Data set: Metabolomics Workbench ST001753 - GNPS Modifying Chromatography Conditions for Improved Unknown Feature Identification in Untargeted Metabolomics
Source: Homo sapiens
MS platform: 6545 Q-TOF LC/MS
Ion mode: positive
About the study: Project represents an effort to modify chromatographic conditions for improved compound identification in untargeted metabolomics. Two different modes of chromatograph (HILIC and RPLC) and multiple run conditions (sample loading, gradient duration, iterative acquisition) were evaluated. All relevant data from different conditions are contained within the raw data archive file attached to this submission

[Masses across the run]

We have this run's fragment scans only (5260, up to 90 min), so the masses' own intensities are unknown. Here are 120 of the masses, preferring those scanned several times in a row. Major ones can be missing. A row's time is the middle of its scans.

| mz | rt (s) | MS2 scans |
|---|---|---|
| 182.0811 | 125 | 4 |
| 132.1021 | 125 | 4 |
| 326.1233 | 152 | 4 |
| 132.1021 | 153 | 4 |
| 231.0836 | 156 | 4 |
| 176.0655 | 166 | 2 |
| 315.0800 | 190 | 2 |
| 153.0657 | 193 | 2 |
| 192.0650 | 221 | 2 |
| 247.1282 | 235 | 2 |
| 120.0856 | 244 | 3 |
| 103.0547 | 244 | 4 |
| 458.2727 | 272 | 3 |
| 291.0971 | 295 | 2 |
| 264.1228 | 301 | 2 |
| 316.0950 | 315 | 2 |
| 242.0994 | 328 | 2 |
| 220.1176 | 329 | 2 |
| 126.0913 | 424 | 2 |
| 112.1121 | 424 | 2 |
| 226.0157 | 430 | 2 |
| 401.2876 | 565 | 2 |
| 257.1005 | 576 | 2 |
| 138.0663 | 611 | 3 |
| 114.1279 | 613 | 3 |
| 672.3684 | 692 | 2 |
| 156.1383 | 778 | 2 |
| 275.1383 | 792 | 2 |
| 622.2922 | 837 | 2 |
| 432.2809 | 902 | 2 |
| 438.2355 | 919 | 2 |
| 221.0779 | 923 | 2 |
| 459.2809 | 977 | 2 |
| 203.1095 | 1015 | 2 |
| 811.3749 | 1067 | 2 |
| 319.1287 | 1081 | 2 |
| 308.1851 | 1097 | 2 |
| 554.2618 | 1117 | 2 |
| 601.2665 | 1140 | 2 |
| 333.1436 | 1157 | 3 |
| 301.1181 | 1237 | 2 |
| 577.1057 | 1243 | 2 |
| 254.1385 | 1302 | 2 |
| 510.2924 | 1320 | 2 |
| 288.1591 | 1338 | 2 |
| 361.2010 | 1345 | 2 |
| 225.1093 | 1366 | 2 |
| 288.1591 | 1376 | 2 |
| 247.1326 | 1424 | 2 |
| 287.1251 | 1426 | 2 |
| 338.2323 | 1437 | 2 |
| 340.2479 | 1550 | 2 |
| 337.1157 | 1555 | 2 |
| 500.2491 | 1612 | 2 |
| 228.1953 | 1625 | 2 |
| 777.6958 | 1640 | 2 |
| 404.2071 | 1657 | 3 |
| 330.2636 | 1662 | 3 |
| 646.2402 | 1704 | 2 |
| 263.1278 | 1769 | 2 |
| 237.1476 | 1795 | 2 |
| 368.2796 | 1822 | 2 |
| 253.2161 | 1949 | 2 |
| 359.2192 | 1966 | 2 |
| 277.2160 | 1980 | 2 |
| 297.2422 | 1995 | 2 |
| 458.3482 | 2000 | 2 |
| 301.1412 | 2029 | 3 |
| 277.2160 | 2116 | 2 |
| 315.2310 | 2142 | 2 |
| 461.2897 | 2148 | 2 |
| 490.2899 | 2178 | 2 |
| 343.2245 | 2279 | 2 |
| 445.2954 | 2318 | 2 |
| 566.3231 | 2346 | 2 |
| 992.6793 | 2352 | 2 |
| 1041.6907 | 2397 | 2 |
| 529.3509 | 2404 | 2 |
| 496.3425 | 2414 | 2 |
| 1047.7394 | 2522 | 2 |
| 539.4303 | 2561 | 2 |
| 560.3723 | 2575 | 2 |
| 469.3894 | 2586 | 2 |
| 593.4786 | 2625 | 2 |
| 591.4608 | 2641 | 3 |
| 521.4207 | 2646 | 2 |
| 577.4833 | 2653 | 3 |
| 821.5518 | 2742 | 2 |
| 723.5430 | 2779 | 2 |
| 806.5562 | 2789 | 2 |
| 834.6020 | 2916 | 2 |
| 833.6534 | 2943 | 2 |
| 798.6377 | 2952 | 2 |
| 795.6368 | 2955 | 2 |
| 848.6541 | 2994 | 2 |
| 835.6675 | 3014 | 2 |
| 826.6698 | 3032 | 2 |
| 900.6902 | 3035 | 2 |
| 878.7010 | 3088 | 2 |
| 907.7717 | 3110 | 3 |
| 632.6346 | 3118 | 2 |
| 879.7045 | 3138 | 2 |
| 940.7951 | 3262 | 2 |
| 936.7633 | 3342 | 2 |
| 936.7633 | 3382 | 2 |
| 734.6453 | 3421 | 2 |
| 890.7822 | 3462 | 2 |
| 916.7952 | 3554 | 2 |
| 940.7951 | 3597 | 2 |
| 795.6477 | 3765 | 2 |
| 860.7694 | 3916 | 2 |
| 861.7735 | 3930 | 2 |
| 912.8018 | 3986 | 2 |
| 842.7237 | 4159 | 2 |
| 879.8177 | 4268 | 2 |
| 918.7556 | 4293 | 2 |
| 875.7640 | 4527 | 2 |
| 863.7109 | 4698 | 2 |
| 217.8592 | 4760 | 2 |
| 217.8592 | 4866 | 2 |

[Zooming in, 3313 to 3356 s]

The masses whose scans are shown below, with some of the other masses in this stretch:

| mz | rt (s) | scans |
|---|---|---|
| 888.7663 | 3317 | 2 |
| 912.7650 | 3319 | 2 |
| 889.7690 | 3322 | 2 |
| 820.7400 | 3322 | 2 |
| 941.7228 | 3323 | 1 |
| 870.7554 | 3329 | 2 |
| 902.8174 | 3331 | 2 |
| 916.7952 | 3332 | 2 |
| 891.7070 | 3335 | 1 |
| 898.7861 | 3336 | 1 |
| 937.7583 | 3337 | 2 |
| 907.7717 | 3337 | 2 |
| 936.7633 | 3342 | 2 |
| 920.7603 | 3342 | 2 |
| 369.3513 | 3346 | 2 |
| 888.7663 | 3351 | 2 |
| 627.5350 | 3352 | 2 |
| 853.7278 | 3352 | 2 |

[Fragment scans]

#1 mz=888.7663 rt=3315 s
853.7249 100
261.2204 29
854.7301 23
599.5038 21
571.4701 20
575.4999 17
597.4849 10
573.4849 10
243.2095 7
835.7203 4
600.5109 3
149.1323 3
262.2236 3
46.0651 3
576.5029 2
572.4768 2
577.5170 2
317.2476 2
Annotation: Losses from the precursor: H2O + NH3 to 853.7249. Likely formula C55H98O7 ([M+NH4]+, ion C55H102NO7+). Likely class: Glycerolipids.

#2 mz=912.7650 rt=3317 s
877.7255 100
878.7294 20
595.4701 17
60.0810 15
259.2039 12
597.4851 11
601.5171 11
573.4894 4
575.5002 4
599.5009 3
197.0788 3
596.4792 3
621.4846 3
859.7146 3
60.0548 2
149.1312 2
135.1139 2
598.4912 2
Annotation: Losses from the precursor: H2O + NH3 to 877.7255. Tentative composition C57H102NO7+.

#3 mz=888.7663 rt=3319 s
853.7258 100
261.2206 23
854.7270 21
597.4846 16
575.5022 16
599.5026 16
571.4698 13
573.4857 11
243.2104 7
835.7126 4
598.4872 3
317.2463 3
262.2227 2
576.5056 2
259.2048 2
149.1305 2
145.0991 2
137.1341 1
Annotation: Losses from the precursor: H2O + NH3 to 853.7258. Likely formula C55H98O7 ([M+NH4]+, ion C55H102NO7+). Likely class: Glycerolipids.

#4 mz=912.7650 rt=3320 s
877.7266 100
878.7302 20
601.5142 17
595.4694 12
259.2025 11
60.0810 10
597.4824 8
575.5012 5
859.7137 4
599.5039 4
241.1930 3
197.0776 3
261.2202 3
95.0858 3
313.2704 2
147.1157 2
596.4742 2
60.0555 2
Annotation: Losses from the precursor: H2O + NH3 to 877.7266. Tentative composition C57H102NO7+.

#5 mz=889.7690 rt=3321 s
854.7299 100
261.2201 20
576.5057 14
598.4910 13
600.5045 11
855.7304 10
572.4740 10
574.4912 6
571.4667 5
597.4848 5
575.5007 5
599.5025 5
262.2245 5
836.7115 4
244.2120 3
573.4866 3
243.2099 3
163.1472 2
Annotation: Losses from the precursor: H2O + NH3 to 854.7299. Tentative composition C55H102NO7+.

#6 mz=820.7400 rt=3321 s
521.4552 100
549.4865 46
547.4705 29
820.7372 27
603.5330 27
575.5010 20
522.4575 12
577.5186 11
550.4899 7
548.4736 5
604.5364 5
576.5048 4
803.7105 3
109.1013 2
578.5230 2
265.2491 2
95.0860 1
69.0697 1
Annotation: Level 3: TG 48:2 | C51H94O6 | [M+NH4]+. Sum composition; the individual chains are not resolved.

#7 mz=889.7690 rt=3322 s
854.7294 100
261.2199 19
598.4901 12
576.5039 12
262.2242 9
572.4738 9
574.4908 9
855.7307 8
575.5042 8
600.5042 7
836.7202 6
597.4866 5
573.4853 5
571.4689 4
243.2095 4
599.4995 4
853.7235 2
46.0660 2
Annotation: Losses from the precursor: H2O + NH3 to 854.7294. Ion formula C55H102NO7+; adduct and structure open. What was isolated is the M+1 isotope of that ion.

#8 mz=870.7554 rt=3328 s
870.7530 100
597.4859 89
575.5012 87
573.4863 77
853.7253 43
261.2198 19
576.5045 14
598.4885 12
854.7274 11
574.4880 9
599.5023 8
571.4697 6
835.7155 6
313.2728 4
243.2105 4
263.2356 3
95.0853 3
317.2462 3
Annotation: Level 3: TG 52:5 | C55H96O6 | [M+NH4]+.

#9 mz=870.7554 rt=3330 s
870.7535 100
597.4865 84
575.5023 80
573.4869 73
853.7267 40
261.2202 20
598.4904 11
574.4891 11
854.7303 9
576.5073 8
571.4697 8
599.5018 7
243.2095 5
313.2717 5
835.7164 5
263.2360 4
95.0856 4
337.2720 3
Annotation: Level 3: TG 52:5 | C55H96O6 | [M+NH4]+. Sum composition; the individual chains are not resolved.

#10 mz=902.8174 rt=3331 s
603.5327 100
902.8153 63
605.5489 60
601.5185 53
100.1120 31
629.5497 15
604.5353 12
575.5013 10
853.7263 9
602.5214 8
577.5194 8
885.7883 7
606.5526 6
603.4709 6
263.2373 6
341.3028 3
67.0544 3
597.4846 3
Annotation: Ion formula C57H108NO6+; adduct and structure open. Likely class: Glycerolipids.

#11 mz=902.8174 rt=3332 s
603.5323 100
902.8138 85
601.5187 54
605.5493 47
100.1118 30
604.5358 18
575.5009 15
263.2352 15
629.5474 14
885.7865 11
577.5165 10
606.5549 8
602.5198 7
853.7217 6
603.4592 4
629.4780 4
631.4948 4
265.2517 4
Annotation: Ion formula C57H108NO6+; adduct and structure open. Likely class: Glycerolipids.

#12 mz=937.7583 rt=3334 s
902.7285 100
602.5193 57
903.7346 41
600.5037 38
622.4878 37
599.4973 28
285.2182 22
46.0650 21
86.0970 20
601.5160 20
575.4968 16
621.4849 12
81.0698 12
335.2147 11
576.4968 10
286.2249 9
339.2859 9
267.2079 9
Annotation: By mass alone: 86.0970 C5H12N+, 81.0698 C6H9+, 46.0650 C2H8N+. No confident formula. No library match.

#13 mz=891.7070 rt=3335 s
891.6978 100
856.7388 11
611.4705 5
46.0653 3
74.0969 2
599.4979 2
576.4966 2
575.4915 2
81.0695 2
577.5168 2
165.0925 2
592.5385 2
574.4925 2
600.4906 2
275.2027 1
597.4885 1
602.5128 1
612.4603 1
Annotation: By mass alone: 81.0695 C6H9+, 74.0969 C4H12N+, 46.0653 C2H8N+. No confident formula. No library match.

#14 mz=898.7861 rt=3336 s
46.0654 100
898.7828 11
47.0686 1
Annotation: Tentative composition C57H104NO6+.

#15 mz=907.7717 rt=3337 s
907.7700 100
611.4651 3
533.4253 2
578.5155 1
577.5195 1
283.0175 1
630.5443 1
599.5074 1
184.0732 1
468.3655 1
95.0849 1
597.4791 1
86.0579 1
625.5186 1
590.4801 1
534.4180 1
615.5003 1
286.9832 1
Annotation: By mass alone: 95.0849 C7H11+. No confident formula. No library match.

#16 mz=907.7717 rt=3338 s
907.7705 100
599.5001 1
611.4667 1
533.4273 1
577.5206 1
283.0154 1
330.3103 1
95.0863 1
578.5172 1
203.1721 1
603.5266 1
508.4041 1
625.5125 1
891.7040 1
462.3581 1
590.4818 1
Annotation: Tentative composition C57H104NaO6+.

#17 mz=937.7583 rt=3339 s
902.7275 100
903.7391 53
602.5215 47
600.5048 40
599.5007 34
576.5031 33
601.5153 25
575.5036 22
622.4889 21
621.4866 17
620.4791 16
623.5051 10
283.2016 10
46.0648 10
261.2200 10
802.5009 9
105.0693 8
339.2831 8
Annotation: By mass alone: 105.0693 C8H9+, 46.0648 C2H8N+. No confident formula. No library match.

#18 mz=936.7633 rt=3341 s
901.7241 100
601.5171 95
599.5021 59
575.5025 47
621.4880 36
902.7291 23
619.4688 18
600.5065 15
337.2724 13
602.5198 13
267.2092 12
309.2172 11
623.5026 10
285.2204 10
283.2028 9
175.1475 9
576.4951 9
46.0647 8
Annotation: Losses from the precursor: H2O + NH3 to 901.7241. By mass alone: 46.0647 C2H8N+. No confident formula. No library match.

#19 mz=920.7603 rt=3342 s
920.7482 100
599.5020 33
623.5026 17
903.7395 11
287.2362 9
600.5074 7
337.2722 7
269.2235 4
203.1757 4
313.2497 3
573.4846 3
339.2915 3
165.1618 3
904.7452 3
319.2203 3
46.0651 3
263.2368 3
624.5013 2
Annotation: By mass alone: 46.0651 C2H8N+. No confident formula. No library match.

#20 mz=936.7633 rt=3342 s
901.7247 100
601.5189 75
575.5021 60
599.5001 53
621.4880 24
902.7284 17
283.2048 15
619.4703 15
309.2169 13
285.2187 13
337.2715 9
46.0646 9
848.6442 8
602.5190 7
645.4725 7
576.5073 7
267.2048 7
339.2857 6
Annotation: Losses from the precursor: H2O + NH3 to 901.7247. By mass alone: 46.0646 C2H8N+. No confident formula. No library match.

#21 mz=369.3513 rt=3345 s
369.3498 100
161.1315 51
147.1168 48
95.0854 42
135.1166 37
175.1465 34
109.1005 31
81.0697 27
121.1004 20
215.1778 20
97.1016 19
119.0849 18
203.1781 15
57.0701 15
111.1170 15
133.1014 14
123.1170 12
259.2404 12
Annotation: Ion formula C27H45+; adduct and structure open. Likely class: Steroids and steroid derivatives.

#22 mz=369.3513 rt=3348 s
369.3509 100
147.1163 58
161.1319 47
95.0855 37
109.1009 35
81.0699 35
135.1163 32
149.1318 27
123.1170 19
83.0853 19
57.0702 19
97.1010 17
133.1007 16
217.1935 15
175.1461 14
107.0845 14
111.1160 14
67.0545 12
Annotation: Ion formula C27H45+; adduct and structure open. Likely class: Steroids and steroid derivatives.

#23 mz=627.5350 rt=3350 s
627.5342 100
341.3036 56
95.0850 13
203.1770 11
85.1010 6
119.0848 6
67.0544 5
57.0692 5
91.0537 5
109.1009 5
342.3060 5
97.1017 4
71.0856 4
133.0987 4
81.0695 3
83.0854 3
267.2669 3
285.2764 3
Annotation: Tentative composition C41H71O4+.

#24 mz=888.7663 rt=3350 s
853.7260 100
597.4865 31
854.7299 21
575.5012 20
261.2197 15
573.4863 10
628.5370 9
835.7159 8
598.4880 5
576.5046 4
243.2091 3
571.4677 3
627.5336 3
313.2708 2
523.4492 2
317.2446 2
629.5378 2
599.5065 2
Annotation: Losses from the precursor: H2O + NH3 to 853.7260. Likely formula C55H98O7 ([M+NH4]+, ion C55H102NO7+). Likely class: Glycerolipids.

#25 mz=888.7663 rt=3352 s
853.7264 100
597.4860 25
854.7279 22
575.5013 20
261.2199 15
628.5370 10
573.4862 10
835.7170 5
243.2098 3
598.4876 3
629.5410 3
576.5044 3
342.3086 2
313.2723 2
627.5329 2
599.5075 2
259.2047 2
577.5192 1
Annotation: Losses from the precursor: H2O + NH3 to 853.7264. Likely formula C55H98O7 ([M+NH4]+, ion C55H102NO7+). Likely class: Glycerolipids.

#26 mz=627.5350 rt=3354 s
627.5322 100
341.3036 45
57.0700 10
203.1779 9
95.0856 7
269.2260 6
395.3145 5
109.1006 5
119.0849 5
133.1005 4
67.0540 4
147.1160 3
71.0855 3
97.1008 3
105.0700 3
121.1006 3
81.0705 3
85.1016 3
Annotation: Tentative composition C41H71O4+.

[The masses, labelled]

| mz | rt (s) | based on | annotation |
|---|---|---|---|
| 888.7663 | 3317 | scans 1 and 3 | probably C55H98O7 [M+NH4]+ |
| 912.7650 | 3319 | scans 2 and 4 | tentatively C57H102NO7+ |
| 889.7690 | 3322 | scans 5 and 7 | perhaps an isotope peak of C55H102NO7+ |
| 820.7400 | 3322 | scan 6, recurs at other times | TG 48:2, C51H94O6 [M+NH4]+ (perhaps background, or a peak's tail) |
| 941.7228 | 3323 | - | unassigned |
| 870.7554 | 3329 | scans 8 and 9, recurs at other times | TG 52:5, C55H96O6 [M+NH4]+ (perhaps background, or a peak's tail) |
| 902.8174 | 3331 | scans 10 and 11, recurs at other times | C57H108NO6+ (perhaps background, or a peak's tail) |
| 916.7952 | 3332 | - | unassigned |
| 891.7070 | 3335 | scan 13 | unassigned |
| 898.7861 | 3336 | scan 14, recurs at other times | tentatively C57H104NO6+ (perhaps background, or a peak's tail) |
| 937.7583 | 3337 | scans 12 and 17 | unassigned |
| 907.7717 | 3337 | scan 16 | tentatively C57H104NaO6+ |
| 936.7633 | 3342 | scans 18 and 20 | unassigned |
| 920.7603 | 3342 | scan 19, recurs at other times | unassigned (perhaps background, or a peak's tail) |
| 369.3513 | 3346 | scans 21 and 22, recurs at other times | C27H45+ (perhaps background, or a peak's tail) |
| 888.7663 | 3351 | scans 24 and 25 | probably C55H98O7 [M+NH4]+ |
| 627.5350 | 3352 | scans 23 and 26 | tentatively C41H71O4+ |
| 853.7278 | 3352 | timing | probably [M+H-H2O]+ of the molecule that gives 888.7663 (C55H98O7) |

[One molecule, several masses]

- At 3351 s, 2 masses probably come from one molecule, C55H98O7: 888.7663 [M+NH4]+ and 853.7278 [M+H-H2O]+.